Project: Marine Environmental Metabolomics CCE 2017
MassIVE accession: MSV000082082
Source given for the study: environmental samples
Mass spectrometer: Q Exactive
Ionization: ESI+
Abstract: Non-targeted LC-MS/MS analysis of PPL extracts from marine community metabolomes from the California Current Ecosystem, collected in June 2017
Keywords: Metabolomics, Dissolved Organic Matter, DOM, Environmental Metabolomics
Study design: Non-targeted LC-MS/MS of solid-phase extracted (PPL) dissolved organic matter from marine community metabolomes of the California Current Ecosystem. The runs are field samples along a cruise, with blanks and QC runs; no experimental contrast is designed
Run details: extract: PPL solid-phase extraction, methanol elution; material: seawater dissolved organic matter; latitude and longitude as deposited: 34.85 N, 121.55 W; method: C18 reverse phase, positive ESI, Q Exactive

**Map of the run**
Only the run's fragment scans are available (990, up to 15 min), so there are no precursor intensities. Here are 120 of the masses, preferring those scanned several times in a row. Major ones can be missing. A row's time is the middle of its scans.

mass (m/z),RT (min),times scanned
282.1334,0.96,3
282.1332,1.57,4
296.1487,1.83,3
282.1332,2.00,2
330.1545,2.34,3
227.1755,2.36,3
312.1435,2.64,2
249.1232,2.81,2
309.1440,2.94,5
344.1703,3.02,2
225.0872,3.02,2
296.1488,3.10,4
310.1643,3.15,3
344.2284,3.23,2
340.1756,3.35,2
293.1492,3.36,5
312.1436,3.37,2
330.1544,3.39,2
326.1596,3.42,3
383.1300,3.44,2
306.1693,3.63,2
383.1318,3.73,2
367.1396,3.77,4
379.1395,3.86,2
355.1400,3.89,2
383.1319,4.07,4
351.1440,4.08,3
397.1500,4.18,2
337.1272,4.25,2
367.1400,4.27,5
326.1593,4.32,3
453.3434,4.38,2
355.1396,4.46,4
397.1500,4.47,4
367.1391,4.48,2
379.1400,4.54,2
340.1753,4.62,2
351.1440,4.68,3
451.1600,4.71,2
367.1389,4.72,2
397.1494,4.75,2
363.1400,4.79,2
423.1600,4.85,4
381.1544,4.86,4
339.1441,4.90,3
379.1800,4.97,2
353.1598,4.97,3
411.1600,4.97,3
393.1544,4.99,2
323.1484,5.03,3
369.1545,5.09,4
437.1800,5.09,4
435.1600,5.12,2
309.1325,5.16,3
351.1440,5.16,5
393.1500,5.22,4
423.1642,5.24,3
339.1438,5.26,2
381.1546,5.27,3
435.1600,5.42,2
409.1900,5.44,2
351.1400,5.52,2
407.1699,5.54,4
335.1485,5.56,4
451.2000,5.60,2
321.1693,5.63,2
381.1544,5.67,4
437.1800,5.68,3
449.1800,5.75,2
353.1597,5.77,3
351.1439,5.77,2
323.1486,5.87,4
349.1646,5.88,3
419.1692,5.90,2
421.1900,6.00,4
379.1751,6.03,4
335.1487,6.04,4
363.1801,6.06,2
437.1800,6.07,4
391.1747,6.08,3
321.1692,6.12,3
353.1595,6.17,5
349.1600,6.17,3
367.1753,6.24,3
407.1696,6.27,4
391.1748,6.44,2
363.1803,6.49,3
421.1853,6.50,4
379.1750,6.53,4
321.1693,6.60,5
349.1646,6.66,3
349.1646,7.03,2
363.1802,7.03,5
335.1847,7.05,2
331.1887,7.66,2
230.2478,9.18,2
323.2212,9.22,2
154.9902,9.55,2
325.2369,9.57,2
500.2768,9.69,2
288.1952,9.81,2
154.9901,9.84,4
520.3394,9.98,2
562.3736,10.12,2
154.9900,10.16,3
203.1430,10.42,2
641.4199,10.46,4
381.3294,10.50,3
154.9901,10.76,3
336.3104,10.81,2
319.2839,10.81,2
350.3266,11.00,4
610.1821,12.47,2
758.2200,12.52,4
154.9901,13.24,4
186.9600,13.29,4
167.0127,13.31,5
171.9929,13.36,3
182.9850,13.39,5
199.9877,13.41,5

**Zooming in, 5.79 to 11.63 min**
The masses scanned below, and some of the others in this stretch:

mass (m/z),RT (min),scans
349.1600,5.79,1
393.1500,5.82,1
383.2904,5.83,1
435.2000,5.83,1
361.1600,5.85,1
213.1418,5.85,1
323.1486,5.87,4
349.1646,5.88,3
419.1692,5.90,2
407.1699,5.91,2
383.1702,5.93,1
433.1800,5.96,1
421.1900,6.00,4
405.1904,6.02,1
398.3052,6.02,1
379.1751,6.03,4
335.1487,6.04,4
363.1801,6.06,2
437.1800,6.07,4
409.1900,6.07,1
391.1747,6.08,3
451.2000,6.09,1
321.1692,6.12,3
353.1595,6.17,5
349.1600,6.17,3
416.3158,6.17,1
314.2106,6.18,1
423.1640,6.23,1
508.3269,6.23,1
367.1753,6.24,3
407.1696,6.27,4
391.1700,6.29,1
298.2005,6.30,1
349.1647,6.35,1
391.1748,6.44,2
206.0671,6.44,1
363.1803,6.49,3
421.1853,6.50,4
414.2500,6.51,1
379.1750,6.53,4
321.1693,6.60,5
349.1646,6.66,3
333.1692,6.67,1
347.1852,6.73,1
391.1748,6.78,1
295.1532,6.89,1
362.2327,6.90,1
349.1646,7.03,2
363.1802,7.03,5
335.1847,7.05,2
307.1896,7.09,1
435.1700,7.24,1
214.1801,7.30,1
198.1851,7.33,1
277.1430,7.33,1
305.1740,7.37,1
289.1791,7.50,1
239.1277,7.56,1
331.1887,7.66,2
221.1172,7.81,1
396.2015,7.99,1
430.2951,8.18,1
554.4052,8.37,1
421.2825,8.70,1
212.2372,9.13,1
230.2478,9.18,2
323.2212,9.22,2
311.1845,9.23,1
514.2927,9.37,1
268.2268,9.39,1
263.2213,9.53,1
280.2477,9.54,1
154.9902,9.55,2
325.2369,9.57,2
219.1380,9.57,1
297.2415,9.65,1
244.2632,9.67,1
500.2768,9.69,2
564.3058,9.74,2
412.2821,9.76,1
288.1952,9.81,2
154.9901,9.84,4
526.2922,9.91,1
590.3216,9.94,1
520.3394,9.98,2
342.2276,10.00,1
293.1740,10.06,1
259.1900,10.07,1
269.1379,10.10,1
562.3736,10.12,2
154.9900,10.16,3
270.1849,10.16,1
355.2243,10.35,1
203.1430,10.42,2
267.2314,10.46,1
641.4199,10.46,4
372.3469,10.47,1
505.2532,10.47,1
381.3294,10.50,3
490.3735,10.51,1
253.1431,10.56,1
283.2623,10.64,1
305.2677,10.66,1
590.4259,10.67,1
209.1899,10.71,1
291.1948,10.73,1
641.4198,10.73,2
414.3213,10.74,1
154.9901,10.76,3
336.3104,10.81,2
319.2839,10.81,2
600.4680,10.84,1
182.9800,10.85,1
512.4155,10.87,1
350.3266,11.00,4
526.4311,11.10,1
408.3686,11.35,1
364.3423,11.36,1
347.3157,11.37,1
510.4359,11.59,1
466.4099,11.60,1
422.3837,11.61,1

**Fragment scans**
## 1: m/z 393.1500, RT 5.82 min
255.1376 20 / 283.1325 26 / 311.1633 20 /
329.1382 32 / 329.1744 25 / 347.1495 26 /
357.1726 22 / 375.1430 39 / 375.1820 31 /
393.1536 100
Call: Likely calcium adduct ion: CaC15H31NO6S+.

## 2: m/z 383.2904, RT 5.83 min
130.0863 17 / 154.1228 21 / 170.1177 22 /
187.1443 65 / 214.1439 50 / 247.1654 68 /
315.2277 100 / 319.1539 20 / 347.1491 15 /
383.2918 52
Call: Ranked ion formulas (unconfirmed): C21H39N2O4+ 0.38. Mass differences fit C5H8 to 315.2277. Fragments with one fitting formula: 170.1177 C9H16NO2+, 154.1228 C9H16NO+, 130.0863 C6H12NO2+.

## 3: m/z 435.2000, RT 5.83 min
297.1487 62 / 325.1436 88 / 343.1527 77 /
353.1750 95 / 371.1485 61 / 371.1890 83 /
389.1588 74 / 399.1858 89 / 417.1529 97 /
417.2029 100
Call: Likely formula C23H30O8 ([M+H]+, ion C23H31O8+). This scan alone may not settle the call.

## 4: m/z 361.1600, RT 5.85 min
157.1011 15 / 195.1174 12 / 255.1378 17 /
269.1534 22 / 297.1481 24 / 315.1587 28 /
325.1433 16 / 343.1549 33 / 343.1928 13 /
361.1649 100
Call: Fragments with one fitting formula: 157.1011 C12H13+.

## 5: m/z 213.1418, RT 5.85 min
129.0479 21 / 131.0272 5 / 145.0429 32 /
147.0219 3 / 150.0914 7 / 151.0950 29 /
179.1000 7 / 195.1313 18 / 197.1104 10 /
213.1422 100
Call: Mass differences fit H2O to 195.1313.

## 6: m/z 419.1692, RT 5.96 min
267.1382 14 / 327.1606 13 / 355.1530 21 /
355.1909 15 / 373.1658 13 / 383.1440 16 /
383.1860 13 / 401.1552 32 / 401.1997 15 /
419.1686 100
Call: Composition C22H27O8+; not identified further.

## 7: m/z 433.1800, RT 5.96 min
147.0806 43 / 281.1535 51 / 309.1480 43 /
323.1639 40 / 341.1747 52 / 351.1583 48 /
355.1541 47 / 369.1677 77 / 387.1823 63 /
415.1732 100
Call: Not annotated.

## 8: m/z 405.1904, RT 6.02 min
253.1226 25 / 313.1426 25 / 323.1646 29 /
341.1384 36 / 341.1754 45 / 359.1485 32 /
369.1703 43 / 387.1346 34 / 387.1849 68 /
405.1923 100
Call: Likely formula C22H28O7 ([M+H]+, ion C22H29O7+).

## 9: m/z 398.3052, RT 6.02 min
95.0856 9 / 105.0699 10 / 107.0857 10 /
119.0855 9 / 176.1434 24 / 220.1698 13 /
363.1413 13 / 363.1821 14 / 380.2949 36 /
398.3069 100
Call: Composition C26H40NO2+; not identified further.

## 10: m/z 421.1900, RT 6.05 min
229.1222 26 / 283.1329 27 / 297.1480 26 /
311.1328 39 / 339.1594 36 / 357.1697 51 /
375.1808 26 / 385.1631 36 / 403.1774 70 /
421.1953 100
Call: Likely calcium adduct ion: CaC18H36NO5Cl+.

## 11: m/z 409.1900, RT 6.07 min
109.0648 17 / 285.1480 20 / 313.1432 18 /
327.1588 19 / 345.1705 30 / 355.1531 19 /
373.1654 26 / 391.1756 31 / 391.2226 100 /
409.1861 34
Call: Reads as metal adduct ion.

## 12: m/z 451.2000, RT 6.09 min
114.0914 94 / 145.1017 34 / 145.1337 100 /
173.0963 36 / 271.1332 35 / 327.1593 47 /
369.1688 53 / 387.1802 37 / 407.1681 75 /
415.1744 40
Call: Fragments with one fitting formula: 145.1337 C7H17N2O+, 145.1017 C11H13+, 114.0914 C6H12NO+.

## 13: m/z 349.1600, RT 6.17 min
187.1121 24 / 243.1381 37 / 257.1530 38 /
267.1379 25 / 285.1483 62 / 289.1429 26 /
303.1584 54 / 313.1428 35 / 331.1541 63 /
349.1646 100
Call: Likely calcium adduct ion: CaC14H31NO4S+.

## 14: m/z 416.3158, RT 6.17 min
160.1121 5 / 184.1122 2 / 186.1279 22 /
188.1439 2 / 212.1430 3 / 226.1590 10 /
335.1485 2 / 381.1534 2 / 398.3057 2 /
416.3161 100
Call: Composition C26H42NO3+; not identified further.

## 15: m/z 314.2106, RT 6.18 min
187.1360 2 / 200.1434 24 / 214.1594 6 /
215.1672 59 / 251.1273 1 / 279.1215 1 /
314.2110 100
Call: Ion formula probably C20H28NO2+. This scan alone may not settle the call.

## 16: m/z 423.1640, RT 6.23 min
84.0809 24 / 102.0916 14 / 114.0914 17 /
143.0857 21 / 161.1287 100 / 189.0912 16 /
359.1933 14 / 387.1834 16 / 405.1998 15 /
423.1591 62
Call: Fragments with one fitting formula: 161.1287 C7H17N2O2+, 143.0857 C11H11+, 114.0914 C6H12NO+, 102.0916 C5H12NO+, 84.0809 C5H10N+.

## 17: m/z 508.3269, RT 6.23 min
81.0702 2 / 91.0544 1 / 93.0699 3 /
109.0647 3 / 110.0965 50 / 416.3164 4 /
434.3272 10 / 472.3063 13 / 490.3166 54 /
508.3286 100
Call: Composition C28H46NO7+; not identified further.

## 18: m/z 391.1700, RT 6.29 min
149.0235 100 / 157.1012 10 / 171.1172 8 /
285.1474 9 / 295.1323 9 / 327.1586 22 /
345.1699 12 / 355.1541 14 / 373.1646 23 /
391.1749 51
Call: Likely calcium adduct ion: CaC16H33NO5S+.

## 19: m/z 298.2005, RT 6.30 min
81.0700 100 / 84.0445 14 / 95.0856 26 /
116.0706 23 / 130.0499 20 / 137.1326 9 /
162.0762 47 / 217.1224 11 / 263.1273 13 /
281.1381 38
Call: Likely formula C16H27NO4 ([M+H]+, ion C16H28NO4+). Likely class: Carboxylic acids and derivatives.
Candidates for C16H27NO4 [M+H]+, with the chance of each:
COC(=O)CCC(NCC=C(C)CCC=C(C)C)C(=O)O (in silico): 0.16
not listed: 0.84

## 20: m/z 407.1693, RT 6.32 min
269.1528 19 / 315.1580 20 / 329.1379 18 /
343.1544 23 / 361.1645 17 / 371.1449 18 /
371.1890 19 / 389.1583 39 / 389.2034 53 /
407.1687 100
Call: Likely formula C21H26O8 ([M+H]+, ion C21H27O8+).

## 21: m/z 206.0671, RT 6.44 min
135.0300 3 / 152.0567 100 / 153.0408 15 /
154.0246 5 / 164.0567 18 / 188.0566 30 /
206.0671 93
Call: Composition C8H8N5O2+; not identified further. Likely class: Imidazopyrimidines.

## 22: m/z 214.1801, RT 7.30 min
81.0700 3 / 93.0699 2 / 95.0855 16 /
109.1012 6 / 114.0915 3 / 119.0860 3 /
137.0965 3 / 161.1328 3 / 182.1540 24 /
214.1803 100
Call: Composition C12H24NO2+; not identified further.

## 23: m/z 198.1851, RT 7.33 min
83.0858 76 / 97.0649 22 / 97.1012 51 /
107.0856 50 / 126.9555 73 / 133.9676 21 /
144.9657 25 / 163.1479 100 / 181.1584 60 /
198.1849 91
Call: Composition C12H24NO+; not identified further.

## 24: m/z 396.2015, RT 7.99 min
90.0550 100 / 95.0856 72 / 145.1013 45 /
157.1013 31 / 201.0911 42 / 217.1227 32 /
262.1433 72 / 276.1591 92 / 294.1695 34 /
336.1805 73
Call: Composition C20H30NO7+; not identified further. Likely class: Carboxylic acids and derivatives.

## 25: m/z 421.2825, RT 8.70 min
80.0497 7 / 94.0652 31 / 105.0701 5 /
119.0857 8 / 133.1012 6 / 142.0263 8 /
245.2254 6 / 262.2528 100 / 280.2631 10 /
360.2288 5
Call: Likely formula C20H41N2O5P ([M+H]+, ion C20H42N2O5P+). Likely class: Organic phosphoric acids and derivatives.
Candidates for C20H41N2O5P [M+H]+, with the chance of each:
CCCCCCCCCC=CCCC=CC(O)C(N)COP(=O)(O)OCCN (in silico): 0.16
not listed: 0.84

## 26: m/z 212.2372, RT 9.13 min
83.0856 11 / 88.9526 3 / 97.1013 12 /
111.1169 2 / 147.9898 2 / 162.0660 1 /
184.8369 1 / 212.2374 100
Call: Composition C14H30N+; not identified further.

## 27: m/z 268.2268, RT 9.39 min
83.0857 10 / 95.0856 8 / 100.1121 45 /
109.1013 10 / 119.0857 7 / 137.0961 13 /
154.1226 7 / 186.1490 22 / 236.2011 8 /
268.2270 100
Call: Composition C16H30NO2+; not identified further.

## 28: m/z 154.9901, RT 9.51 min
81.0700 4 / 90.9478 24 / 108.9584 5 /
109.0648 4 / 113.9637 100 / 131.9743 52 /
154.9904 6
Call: Likely iron adduct ion: FeC4H7N2O+.

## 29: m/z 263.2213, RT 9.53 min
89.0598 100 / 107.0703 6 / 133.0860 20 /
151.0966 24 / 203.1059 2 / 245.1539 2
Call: Likely formula C14H30O4 ([M+H]+, ion C14H31O4+). Likely class: Organooxygen compounds.
Candidates for C14H30O4 [M+H]+, with the chance of each:
2-[2-(2-octoxyethoxy)ethoxy]ethanol, CCCCCCCCOCCOCCOCCO: 0.19
not listed: 0.81

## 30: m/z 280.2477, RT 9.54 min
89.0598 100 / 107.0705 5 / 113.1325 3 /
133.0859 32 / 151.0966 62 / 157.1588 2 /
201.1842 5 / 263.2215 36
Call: Appears at about the same time as scan 29, and the two masses fit one molecule, C14H30O4, as [M+H]+ there and [M+NH4]+ here. So this ion is probably C14H34NO4+.
Candidates for C14H30O4 [M+NH4]+, with the chance of each:
2-[2-(2-octoxyethoxy)ethoxy]ethanol, CCCCCCCCOCCOCCOCCO: 0.43
not listed: 0.57

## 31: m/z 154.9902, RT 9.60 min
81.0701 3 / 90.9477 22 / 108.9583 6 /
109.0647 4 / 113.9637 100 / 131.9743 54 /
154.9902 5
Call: Reads as inorganic or metal-containing ion.

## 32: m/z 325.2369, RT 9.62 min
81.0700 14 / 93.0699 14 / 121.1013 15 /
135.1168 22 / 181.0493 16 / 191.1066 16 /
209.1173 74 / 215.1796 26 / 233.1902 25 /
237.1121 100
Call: Composition C19H33O4+; not identified further.

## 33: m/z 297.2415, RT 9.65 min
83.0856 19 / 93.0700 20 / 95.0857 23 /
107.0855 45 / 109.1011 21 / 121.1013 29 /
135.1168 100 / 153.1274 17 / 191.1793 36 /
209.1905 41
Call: Composition C18H33O3+; not identified further.

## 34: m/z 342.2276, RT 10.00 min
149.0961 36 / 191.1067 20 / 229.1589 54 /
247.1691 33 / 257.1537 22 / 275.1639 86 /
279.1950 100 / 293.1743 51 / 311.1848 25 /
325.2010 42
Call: Likely formula C18H28O5 ([M+NH4]+, ion C18H32NO5+).

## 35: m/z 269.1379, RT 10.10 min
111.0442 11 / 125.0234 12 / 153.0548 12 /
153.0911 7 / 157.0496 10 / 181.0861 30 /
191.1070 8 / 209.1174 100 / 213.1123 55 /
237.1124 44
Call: Composition C14H21O5+; not identified further.

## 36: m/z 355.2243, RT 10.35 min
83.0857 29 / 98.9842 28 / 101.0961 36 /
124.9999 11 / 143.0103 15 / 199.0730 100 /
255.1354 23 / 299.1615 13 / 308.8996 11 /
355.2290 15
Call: Likely formula C16H35O6P ([M+H]+, ion C16H36O6P+). Likely class: Organic phosphoric acids and derivatives.
Candidates for C16H35O6P [M+H]+, with the chance of each:
CCCCOCCOP(=O)(OCCCC)OCCOCCCC (in silico): 0.22
not listed: 0.78

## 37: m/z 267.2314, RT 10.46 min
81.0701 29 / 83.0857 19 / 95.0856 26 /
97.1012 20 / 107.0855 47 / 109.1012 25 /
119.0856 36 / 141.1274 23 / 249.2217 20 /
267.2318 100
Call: Composition C17H31O2+; not identified further.

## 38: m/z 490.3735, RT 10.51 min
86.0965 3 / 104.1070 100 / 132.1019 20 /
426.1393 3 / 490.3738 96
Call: Composition C26H52NO7+; not identified further.

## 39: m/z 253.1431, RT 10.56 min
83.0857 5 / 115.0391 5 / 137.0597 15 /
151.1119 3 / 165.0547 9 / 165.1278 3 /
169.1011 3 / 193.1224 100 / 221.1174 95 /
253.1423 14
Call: Likely formula C14H20O4 ([M+H]+, ion C14H21O4+).
Candidates for C14H20O4 [M+H]+, with the chance of each:
COC(=O)CCC(=O)C1=C(C)C(=O)CCC1(C)C (in silico): 0.09
COC(=O)C1(C)CC2C(=O)CC1(C)C(=O)C2(C)C: 0.07
not listed: 0.84

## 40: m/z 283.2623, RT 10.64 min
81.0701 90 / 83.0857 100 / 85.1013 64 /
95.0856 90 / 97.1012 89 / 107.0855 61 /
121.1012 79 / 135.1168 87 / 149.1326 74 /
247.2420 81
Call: [M+H]+ of C18H34O2. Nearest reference: FA 18:1; the fit is partial. Compound class: fatty acid.

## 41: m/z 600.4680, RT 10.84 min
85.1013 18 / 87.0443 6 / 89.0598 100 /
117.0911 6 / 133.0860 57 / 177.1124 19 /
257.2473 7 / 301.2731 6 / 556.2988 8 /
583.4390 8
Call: Likely formula C30H62O10 ([M+NH4]+, ion C30H66NO10+). Likely class: Organooxygen compounds.
Candidates for C30H62O10 [M+NH4]+, with the chance of each:
CCCCCCCCCCOCC(C)OCC(C)OCCOCCOCCOCCOCCOCCOCCO: 0.51
Polidocanol, CCCCCCCCCCCCOCCOCCOCCOCCOCCOCCOCCOCCOCCO: 0.03
not listed: 0.46

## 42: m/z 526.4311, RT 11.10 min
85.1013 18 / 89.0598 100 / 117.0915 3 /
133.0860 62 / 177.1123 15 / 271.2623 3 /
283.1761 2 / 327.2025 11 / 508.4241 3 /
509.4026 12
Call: Likely formula C27H56O8 ([M+NH4]+, ion C27H60NO8+). Likely class: Organooxygen compounds.
Candidates for C27H56O8 [M+NH4]+, with the chance of each:
CCCCCCCCCCCCCOCCOCCOCCOCCOCCOCCOCCO: 0.19
CCCCCCCCCCCC(C)OCCOCCOCCOCCOCCOCCOCCO (in silico): 0.10
not listed: 0.71

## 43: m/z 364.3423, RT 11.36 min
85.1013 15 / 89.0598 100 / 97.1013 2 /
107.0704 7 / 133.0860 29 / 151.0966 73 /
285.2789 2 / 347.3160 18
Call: [M+NH4]+ of C20H42O4; a weak lead is 2-[2-(2-tetradecoxyethoxy)ethoxy]ethanol, CCCCCCCCCCCCCCOCCOCCOCCO or something close to it. Likely class: Organooxygen compounds.

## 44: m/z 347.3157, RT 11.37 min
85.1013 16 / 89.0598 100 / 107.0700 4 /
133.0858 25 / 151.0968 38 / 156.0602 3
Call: Comes out with scan 43, and together they fit one molecule, C20H42O4, as [M+NH4]+ there and [M+H]+ here. That would make the ion C20H43O4+.

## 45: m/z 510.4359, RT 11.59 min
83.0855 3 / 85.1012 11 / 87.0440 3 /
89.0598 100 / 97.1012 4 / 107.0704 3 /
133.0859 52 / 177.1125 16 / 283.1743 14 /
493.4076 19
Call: Likely formula C27H56O7 ([M+NH4]+, ion C27H60NO7+). Likely class: Organooxygen compounds.
Candidates for C27H56O7 [M+NH4]+, with the chance of each:
CCCCCCCCCCCCCCCOCCOCCOCCOCCOCCOCCO: 0.50
not listed: 0.50

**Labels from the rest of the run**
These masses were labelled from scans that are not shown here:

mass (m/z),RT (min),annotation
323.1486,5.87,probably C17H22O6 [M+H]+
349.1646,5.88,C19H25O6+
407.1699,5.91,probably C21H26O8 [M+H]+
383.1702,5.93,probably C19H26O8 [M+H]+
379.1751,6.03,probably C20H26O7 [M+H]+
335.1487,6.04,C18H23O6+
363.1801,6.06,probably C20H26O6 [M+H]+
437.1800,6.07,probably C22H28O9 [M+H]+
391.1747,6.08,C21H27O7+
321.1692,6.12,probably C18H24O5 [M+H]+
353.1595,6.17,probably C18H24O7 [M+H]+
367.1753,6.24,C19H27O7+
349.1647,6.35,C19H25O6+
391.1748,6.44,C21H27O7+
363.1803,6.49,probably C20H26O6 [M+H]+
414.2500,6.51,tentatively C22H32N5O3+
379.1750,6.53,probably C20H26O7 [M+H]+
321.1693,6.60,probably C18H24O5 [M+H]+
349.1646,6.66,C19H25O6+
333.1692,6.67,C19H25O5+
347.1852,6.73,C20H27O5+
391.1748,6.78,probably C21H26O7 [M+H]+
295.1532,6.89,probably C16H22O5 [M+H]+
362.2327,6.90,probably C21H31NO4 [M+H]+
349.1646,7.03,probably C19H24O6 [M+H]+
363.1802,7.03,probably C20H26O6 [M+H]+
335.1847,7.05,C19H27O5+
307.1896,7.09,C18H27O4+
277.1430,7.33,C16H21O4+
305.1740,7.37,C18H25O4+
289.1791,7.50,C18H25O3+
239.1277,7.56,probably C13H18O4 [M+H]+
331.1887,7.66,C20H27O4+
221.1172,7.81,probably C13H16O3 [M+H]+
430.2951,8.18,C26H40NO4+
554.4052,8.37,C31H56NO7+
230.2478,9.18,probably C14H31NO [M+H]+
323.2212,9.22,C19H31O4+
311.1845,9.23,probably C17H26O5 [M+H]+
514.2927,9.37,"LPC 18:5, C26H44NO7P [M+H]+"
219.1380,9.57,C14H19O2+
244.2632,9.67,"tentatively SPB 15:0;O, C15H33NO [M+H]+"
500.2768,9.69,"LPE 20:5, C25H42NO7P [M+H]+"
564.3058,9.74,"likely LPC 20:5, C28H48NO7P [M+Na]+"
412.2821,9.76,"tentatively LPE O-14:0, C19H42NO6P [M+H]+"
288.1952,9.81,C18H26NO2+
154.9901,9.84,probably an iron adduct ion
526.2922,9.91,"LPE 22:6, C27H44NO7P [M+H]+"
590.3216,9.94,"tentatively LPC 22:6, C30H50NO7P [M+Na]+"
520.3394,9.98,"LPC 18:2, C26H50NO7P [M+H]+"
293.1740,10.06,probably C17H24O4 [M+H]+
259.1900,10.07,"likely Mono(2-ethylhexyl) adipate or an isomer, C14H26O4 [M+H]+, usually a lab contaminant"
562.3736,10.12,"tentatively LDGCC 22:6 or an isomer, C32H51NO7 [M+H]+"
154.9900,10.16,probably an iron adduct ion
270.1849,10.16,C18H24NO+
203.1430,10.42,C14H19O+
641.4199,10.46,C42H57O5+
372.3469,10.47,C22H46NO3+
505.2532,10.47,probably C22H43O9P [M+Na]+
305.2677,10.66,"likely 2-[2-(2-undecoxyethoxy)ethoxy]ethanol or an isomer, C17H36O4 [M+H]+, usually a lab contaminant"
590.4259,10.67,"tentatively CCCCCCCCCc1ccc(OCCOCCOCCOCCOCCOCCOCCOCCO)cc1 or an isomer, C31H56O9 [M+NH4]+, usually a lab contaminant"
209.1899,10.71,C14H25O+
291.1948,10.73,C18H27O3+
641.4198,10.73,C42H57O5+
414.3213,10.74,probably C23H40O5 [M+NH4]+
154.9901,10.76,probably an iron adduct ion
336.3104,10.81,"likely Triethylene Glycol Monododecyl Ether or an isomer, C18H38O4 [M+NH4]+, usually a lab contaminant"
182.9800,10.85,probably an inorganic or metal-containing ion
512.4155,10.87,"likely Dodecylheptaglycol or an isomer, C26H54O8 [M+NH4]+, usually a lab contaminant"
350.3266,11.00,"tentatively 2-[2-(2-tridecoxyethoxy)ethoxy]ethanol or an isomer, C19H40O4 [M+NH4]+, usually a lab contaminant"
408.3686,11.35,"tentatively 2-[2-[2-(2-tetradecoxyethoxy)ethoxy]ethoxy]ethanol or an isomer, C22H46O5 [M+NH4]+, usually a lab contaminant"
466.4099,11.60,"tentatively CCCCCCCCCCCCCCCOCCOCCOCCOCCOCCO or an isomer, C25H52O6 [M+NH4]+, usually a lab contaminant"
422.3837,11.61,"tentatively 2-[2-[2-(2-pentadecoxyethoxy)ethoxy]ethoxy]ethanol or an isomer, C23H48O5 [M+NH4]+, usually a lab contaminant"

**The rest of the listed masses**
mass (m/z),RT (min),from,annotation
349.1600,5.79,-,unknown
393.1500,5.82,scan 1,probably a calcium adduct ion
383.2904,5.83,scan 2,unknown
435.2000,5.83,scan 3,probably C23H30O8 [M+H]+
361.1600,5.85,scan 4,unknown
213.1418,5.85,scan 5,unknown
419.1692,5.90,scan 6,C22H27O8+
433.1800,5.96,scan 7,unknown
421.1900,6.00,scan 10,probably a calcium adduct ion
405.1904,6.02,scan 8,probably C22H28O7 [M+H]+
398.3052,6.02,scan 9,C26H40NO2+
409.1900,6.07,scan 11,probably a metal adduct ion
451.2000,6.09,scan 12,unknown
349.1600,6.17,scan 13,probably a calcium adduct ion
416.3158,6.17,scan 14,C26H42NO3+
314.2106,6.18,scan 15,tentatively C20H28NO2+
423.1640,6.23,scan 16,unknown
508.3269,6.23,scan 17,C28H46NO7+
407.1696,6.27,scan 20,probably C21H26O8 [M+H]+
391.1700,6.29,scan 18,probably a calcium adduct ion
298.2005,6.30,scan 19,probably C16H27NO4 [M+H]+
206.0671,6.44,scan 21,C8H8N5O2+
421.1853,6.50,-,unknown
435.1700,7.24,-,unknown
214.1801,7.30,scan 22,C12H24NO2+
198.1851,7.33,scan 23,C12H24NO+
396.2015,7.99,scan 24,C20H30NO7+
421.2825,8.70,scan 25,probably C20H41N2O5P [M+H]+
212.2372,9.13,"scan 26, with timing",probably [M+H-H2O]+ of the molecule that gives 230.2478 (C14H31NO)
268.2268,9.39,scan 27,C16H30NO2+
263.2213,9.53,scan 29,probably C14H30O4 [M+H]+
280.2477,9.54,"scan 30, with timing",probably [M+NH4]+ of the molecule that gives 263.2213 (C14H30O4)
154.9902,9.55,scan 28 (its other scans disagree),probably an iron adduct ion
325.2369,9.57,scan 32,C19H33O4+
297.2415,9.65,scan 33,C18H33O3+
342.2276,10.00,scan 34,probably C18H28O5 [M+NH4]+
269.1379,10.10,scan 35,C14H21O5+
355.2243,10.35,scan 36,probably C16H35O6P [M+H]+
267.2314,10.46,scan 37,C17H31O2+
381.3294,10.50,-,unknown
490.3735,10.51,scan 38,C26H52NO7+
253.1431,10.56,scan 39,probably C14H20O4 [M+H]+
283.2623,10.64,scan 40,"tentatively FA 18:1 or an isomer, C18H34O2 [M+H]+"
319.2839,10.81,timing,"probably [M+H]+ of the molecule that gives 336.3104 (likely Triethylene Glycol Monododecyl Ether or an isomer), usually a lab contaminant"
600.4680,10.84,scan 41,"probably C30H62O10 [M+NH4]+, in a PEG-type series, so probably a contaminant"
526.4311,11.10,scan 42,"probably C27H56O8 [M+NH4]+, in a PEG-type series, so probably a contaminant"
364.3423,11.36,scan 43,"tentatively 2-[2-(2-tetradecoxyethoxy)ethoxy]ethanol or an isomer, C20H42O4 [M+NH4]+, usually a lab contaminant"
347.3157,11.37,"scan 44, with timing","probably [M+H]+ of the molecule that gives 364.3423 (tentatively 2-[2-(2-tetradecoxyethoxy)ethoxy]ethanol or an isomer), usually a lab contaminant"
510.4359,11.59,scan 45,probably C27H56O7 [M+NH4]+

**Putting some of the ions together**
- At 9.18 min, 2 masses probably come from one molecule, C14H31NO: 230.2478 [M+H]+ and 212.2372 [M+H-H2O]+.
- At 9.53 min, 2 masses probably come from one molecule, C14H30O4: 263.2213 [M+H]+ and 280.2477 [M+NH4]+.
- At 10.81 min, 2 masses probably come from one molecule, likely Triethylene Glycol Monododecyl Ether or an isomer (C18H38O4), usually a lab contaminant: 336.3104 [M+NH4]+ and 319.2839 [M+H]+.
- At 11.36 min, 2 masses probably come from one molecule, tentatively 2-[2-(2-tetradecoxyethoxy)ethoxy]ethanol or an isomer (C20H42O4), usually a lab contaminant: 364.3423 [M+NH4]+ and 347.3157 [M+H]+.